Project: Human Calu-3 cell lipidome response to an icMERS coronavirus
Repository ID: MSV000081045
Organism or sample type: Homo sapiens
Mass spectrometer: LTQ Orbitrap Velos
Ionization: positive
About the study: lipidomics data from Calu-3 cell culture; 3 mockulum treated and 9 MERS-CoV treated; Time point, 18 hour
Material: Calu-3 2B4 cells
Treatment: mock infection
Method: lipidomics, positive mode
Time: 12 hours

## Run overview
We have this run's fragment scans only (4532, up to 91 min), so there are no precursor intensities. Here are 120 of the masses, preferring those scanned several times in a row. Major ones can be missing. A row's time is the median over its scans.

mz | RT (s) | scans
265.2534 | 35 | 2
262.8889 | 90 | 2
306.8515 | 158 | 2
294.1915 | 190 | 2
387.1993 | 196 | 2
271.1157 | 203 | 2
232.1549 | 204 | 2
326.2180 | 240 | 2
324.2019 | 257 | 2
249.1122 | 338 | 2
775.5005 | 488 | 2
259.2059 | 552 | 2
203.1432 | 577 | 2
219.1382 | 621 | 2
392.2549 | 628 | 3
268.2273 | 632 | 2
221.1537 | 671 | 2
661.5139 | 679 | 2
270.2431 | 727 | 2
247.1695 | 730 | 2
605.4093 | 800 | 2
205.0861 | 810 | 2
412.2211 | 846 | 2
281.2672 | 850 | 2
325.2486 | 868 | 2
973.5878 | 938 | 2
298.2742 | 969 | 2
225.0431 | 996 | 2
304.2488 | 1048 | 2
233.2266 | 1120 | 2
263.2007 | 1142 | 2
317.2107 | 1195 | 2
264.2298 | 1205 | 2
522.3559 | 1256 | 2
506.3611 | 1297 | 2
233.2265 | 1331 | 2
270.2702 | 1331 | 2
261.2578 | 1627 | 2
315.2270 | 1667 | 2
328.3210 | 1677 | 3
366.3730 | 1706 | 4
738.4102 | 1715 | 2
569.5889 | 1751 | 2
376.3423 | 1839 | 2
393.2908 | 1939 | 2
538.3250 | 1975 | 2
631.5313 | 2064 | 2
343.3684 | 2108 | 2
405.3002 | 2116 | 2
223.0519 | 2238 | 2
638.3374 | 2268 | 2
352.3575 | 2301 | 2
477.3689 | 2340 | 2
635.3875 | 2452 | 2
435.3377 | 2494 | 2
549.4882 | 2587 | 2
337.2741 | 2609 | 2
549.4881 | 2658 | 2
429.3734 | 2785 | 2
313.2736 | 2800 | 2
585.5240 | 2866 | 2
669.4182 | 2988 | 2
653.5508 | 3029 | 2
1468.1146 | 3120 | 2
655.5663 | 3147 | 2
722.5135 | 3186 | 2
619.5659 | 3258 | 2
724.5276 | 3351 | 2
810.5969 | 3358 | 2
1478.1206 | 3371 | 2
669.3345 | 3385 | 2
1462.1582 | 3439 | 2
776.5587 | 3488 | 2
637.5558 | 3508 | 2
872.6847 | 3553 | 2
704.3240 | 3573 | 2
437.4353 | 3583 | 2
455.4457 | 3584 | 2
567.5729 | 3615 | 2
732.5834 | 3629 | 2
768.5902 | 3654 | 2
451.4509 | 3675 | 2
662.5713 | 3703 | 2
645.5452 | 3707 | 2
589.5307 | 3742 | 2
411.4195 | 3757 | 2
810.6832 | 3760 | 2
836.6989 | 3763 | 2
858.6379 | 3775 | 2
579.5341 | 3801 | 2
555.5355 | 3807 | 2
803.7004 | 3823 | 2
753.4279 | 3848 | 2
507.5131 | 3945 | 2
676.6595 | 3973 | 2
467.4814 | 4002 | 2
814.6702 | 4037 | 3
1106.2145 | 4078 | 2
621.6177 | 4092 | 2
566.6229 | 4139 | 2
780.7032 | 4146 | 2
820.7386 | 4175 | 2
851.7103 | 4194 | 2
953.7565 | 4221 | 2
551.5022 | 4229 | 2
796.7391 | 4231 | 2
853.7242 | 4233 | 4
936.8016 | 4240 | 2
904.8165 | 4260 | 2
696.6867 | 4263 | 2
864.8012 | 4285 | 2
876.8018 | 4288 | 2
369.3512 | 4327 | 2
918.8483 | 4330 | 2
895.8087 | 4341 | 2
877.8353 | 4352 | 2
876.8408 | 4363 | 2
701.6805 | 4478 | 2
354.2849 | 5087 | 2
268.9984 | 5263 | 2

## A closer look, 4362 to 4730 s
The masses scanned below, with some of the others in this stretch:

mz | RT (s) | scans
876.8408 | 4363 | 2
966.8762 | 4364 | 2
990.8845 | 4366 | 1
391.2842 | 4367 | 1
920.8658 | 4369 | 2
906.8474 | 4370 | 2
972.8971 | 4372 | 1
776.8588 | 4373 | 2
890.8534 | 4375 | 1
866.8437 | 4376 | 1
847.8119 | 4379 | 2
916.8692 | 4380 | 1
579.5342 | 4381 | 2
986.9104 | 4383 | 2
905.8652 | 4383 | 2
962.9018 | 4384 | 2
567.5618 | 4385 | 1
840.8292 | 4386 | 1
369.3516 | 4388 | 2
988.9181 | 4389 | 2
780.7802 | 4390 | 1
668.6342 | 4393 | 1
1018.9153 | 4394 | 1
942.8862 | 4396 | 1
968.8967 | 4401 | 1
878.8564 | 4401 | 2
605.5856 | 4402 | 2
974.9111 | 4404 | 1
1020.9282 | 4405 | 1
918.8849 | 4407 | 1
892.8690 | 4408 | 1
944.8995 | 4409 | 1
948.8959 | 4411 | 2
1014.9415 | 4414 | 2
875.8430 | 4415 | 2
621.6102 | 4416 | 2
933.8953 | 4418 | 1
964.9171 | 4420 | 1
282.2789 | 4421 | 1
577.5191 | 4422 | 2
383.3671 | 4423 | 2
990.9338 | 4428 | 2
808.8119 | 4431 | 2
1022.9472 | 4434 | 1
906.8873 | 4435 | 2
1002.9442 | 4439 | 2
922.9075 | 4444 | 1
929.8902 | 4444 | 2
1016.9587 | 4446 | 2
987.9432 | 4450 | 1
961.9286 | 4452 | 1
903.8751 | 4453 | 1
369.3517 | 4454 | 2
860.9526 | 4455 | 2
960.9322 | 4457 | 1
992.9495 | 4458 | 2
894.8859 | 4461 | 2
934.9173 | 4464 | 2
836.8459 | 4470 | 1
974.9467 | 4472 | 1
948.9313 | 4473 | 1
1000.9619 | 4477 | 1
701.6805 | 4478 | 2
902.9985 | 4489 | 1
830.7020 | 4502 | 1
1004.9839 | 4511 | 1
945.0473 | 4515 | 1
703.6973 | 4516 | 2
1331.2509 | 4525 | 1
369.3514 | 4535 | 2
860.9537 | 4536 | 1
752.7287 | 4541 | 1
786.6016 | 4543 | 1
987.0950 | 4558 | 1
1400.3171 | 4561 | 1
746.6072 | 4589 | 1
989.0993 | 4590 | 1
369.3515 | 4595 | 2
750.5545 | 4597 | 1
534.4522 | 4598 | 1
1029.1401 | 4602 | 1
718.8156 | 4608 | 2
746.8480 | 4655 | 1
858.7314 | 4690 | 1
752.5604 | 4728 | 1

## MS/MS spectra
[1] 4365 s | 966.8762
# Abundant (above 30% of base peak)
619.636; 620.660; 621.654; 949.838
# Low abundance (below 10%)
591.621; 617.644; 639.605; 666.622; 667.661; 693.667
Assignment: Tentative composition C63H114NO5+. What was isolated is the M+2 isotope of that ion.

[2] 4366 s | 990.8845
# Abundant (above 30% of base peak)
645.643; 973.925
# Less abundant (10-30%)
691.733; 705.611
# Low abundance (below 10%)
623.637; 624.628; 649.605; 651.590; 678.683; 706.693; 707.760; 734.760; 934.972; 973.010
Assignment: Tentative composition C65H116NO5+.
Fragment ions:
  624.628 C40H82NO3+
  691.733 C47H95O2+

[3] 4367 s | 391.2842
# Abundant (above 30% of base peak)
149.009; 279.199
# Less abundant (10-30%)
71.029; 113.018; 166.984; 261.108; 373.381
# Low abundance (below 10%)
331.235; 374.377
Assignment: Tentative composition C24H39O4+. This scan alone may not settle the call. Some main peaks are unassigned, so the spectrum may be mixed.

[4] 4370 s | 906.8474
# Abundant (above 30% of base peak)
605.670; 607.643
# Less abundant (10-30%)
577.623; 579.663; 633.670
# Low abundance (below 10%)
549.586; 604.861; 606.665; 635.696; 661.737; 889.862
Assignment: Tentative composition C57H112NO6+. This scan alone may not settle the call.

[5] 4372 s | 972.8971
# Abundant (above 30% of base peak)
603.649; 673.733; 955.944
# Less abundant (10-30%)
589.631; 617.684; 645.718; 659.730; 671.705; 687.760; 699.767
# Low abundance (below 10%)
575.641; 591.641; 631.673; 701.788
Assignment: Tentative composition C62H118NO6+.

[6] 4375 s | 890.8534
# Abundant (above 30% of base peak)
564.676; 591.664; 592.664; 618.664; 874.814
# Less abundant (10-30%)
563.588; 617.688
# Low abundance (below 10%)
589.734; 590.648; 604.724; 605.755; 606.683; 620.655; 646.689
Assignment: Tentative composition C57H112NO5+. This scan alone may not settle the call.

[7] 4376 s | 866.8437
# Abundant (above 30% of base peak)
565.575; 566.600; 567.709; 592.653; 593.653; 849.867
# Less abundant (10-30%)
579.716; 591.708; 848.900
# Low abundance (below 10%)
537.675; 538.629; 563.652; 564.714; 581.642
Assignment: Tentative composition C55H110NO5+. What was isolated is the M+2 isotope of that ion.

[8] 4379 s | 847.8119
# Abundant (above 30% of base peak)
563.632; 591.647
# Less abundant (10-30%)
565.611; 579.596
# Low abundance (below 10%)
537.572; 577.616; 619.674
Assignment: Tentative composition C55H107O5+.
Fragment ions:
  591.647 C41H83O+
  619.674 C43H87O+

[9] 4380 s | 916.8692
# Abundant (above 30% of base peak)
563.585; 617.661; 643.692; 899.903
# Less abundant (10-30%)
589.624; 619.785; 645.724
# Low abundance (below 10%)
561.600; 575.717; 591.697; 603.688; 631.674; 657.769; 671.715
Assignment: Tentative composition C59H114NO5+.

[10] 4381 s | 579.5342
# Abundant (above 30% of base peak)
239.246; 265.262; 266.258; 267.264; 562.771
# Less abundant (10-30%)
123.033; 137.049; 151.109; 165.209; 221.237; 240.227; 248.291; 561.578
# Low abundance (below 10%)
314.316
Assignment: Ion formula C37H71O4+; adduct and structure open. This scan alone may not settle the call.

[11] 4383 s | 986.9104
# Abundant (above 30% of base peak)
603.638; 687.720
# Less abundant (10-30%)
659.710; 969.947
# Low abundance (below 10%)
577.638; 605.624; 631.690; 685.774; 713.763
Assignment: Ion formula C63H120NO6+; adduct and structure open. This scan alone may not settle the call.

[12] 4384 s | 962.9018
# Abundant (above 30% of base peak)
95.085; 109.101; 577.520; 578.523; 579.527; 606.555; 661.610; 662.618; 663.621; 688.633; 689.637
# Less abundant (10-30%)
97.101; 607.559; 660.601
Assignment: Tentative composition C61H118NO6+. What was isolated is the M+2 isotope of that ion.

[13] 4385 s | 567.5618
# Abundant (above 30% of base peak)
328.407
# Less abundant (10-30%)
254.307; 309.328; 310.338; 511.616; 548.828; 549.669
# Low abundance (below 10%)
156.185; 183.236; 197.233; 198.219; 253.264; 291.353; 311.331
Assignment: Tentative composition C39H71N2+. This scan alone may not settle the call.

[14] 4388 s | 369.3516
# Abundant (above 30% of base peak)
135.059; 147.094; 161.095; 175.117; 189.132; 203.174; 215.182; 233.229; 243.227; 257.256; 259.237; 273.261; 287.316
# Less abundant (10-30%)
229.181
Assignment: Tentative composition C27H45+. This scan alone may not settle the call. Some main peaks are unassigned, so the spectrum may be mixed.

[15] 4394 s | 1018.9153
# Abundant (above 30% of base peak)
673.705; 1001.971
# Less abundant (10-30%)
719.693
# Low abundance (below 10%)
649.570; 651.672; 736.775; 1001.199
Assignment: Tentative composition C67H120NO5+. This scan alone may not settle the call.

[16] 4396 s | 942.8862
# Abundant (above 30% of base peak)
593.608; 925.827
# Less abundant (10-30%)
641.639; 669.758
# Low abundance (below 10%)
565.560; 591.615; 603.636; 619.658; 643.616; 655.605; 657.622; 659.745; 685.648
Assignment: Tentative composition C61H116NO5+. This scan alone may not settle the call. Some main peaks are unassigned, so the spectrum may be mixed.

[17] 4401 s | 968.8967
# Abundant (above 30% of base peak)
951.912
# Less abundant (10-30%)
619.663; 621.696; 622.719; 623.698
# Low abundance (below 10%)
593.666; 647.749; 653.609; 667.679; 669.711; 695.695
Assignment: Tentative composition C63H118NO5+. This scan alone may not settle the call. Some main peaks are unassigned, so the spectrum may be mixed.

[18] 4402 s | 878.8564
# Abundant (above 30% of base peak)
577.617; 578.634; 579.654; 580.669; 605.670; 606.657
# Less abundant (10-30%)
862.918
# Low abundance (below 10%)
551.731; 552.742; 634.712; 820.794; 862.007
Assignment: Tentative composition C56H112NO5+. This scan alone may not settle the call.

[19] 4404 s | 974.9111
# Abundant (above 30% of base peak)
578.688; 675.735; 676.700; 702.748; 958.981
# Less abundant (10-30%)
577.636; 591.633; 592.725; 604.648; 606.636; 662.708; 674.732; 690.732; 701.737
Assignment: Tentative composition C62H120NO6+.

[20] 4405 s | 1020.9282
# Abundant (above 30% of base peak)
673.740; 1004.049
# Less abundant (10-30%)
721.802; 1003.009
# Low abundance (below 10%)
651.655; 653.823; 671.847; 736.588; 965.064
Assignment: Tentative composition C67H122NO5+. This scan alone may not settle the call.

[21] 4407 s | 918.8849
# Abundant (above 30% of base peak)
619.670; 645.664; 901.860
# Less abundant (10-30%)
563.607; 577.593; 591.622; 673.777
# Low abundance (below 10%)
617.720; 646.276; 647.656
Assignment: Tentative composition C59H116NO5+. This scan alone may not settle the call.

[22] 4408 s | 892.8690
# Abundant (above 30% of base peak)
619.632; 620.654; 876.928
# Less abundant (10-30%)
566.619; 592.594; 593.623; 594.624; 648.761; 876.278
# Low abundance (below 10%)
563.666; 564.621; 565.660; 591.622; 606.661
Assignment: Tentative composition C57H114NO5+.

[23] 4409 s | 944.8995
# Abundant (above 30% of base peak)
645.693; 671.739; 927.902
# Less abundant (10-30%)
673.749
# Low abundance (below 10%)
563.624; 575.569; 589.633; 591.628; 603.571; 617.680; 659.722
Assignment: Tentative composition C61H118NO5+. This scan alone may not settle the call.
Fragment ions:
  603.571 C40H75O3+
  645.693 C45H89O+
  927.902 C61H117NO4+•

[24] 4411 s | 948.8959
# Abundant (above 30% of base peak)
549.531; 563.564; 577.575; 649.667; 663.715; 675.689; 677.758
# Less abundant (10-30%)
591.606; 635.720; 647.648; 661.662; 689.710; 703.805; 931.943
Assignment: Ion formula C60H118NO6+; adduct and structure open.

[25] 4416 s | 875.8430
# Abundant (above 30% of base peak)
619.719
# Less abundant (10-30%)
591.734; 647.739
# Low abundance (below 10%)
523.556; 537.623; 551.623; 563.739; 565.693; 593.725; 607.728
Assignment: Ion formula C57H111O5+; adduct and structure open. This scan alone may not settle the call.

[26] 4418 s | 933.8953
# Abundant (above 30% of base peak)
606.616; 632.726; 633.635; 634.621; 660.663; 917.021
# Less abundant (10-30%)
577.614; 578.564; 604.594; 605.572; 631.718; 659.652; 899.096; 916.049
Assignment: Tentative composition C59H117N2O5+. This scan alone may not settle the call.

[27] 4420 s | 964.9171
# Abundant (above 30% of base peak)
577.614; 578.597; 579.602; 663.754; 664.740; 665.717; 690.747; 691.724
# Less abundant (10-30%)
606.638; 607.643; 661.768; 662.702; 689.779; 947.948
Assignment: Tentative composition C61H120NO6+. What was isolated is the M+2 isotope of that ion.

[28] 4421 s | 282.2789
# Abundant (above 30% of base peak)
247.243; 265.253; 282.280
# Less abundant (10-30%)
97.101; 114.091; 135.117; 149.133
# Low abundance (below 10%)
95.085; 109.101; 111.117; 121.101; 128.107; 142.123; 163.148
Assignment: A weak lead: FA 18:1 amide, C18H35NO, [M+H]+.
Fragment ions:
  95.085 C7H11+
  97.101 C7H13+
  109.101 C8H13+
  111.117 C8H15+
  114.091 C6H12NO+
  121.101 C9H13+
  128.107 C7H14NO+
  135.117 C10H15+
  142.123 C8H16NO+
  149.133 C11H17+
  247.243 C18H31+ (H2O + NH3 lost)
  265.253 C18H33O+ (NH3 lost)
  282.280 C18H36NO+ (precursor)

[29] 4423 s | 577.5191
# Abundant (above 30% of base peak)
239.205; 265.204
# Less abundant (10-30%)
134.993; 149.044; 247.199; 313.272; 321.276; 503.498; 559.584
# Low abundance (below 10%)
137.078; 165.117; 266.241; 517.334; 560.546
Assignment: Tentative composition C37H69O4+. This scan alone may not settle the call.

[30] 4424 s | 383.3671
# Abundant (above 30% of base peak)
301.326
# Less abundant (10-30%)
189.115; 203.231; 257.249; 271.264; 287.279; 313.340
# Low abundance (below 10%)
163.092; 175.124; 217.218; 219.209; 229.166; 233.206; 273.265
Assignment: Ion formula C28H47+; adduct and structure open. This scan alone may not settle the call. Some main peaks are unassigned, so the spectrum may be mixed.

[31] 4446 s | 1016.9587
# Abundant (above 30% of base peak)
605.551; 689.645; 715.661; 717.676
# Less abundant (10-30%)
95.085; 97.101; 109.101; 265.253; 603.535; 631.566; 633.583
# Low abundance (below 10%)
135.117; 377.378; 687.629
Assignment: triacylglycerol; TG 62:2; C65H122O6; [M+NH4]+.
Fragment ions:
  95.085 C7H11+
  97.101 C7H13+
  109.101 C8H13+
  135.117 C10H15+
  265.253 C18H33O+
  377.378 C26H49O+
  603.535 C39H71O4+
  605.551 C39H73O4+
  631.566 C41H75O4+
  633.583 C41H77O4+
  687.629 C45H83O4+
  689.645 C45H85O4+
  715.661 C47H87O4+
  717.676 C47H89O4+

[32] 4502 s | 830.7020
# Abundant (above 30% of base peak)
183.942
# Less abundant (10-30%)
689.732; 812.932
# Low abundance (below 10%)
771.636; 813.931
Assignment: Tentative composition C48H97NO7P+. This scan alone may not settle the call. Some main peaks are unassigned, so the spectrum may be mixed.

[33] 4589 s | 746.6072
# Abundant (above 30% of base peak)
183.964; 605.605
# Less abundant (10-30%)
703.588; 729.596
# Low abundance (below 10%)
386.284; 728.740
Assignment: Ranked ion formulas (unconfirmed): C42H85NO7P+ 0.47.

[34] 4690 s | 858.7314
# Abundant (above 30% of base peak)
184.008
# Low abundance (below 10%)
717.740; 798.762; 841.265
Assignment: Tentative composition C50H101NO7P+. Another ion of the same compound would help confirm this.

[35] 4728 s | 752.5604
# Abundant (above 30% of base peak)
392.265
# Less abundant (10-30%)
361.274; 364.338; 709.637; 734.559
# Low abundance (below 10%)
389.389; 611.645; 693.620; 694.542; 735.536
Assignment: Tentative composition C43H79NO7P+.

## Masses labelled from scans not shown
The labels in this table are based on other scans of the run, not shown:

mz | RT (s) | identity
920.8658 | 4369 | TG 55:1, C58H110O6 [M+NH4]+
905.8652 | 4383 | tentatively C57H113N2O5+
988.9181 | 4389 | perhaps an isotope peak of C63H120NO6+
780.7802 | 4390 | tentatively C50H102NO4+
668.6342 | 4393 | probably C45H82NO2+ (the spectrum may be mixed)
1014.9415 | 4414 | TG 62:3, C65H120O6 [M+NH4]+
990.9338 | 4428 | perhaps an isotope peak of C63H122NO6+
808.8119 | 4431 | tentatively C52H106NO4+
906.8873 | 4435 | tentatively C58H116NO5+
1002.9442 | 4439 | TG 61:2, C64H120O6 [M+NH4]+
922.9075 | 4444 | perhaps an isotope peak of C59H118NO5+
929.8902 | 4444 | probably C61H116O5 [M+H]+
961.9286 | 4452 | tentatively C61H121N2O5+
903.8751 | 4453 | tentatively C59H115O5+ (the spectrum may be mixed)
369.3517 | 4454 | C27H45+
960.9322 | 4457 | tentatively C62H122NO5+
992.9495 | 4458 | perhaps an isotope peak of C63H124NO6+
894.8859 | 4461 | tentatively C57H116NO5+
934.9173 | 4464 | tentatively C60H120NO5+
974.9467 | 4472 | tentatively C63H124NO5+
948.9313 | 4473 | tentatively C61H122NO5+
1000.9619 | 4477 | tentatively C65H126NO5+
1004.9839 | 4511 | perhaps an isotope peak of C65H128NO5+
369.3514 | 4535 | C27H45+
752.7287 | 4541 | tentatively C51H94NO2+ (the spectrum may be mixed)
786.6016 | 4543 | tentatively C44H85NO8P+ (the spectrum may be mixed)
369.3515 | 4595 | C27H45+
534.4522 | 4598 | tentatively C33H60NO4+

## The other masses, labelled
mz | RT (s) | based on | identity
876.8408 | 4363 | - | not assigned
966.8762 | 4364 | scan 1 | perhaps an isotope peak of C63H114NO5+
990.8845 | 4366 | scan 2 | tentatively C65H116NO5+
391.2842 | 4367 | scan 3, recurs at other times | tentatively C24H39O4+ (the spectrum may be mixed) (perhaps background, or a peak's tail)
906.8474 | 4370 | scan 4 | tentatively C57H112NO6+
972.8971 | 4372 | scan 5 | tentatively C62H118NO6+
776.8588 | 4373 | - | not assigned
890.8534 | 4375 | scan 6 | tentatively C57H112NO5+
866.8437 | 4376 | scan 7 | perhaps an isotope peak of C55H110NO5+
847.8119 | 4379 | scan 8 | tentatively C55H107O5+
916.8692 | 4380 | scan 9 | tentatively C59H114NO5+
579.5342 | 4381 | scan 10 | probably C37H71O4+
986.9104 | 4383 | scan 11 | probably C63H120NO6+
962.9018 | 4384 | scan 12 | perhaps an isotope peak of C61H118NO6+
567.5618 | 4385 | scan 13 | tentatively C39H71N2+
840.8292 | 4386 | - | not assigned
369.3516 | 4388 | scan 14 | tentatively C27H45+ (the spectrum may be mixed)
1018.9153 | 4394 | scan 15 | tentatively C67H120NO5+
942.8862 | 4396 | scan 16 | tentatively C61H116NO5+ (the spectrum may be mixed)
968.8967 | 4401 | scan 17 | tentatively C63H118NO5+ (the spectrum may be mixed)
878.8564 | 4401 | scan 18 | tentatively C56H112NO5+
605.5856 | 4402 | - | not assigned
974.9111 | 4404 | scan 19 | tentatively C62H120NO6+
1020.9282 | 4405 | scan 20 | tentatively C67H122NO5+
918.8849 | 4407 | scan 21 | tentatively C59H116NO5+
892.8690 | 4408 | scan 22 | tentatively C57H114NO5+
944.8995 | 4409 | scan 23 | tentatively C61H118NO5+
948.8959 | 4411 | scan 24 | probably C60H118NO6+
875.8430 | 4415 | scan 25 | probably C57H111O5+
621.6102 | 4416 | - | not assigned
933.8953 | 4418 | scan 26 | tentatively C59H117N2O5+
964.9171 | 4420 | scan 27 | perhaps an isotope peak of C61H120NO6+
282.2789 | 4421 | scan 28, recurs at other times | tentatively FA 18:1 amide, C18H35NO [M+H]+, usually a lab contaminant (perhaps background, or a peak's tail)
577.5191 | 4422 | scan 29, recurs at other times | tentatively C37H69O4+ (perhaps background, or a peak's tail)
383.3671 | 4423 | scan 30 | probably C28H47+ (the spectrum may be mixed)
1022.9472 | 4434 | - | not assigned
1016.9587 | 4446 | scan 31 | TG 62:2, C65H122O6 [M+NH4]+
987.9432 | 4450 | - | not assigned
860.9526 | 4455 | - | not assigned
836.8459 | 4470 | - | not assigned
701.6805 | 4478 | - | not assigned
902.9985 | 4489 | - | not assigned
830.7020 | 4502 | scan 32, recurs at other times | tentatively C48H97NO7P+ (the spectrum may be mixed) (perhaps background, or a peak's tail)
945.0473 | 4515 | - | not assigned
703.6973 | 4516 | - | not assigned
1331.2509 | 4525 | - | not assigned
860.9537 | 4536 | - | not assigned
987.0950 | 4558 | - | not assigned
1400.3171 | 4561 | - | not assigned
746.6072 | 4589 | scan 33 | not assigned
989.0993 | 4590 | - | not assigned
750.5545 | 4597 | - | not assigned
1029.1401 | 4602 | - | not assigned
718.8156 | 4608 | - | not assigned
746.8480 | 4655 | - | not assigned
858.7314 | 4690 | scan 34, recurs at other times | tentatively C50H101NO7P+ (perhaps background, or a peak's tail)
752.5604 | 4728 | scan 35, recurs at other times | tentatively C43H79NO7P+ (perhaps background, or a peak's tail)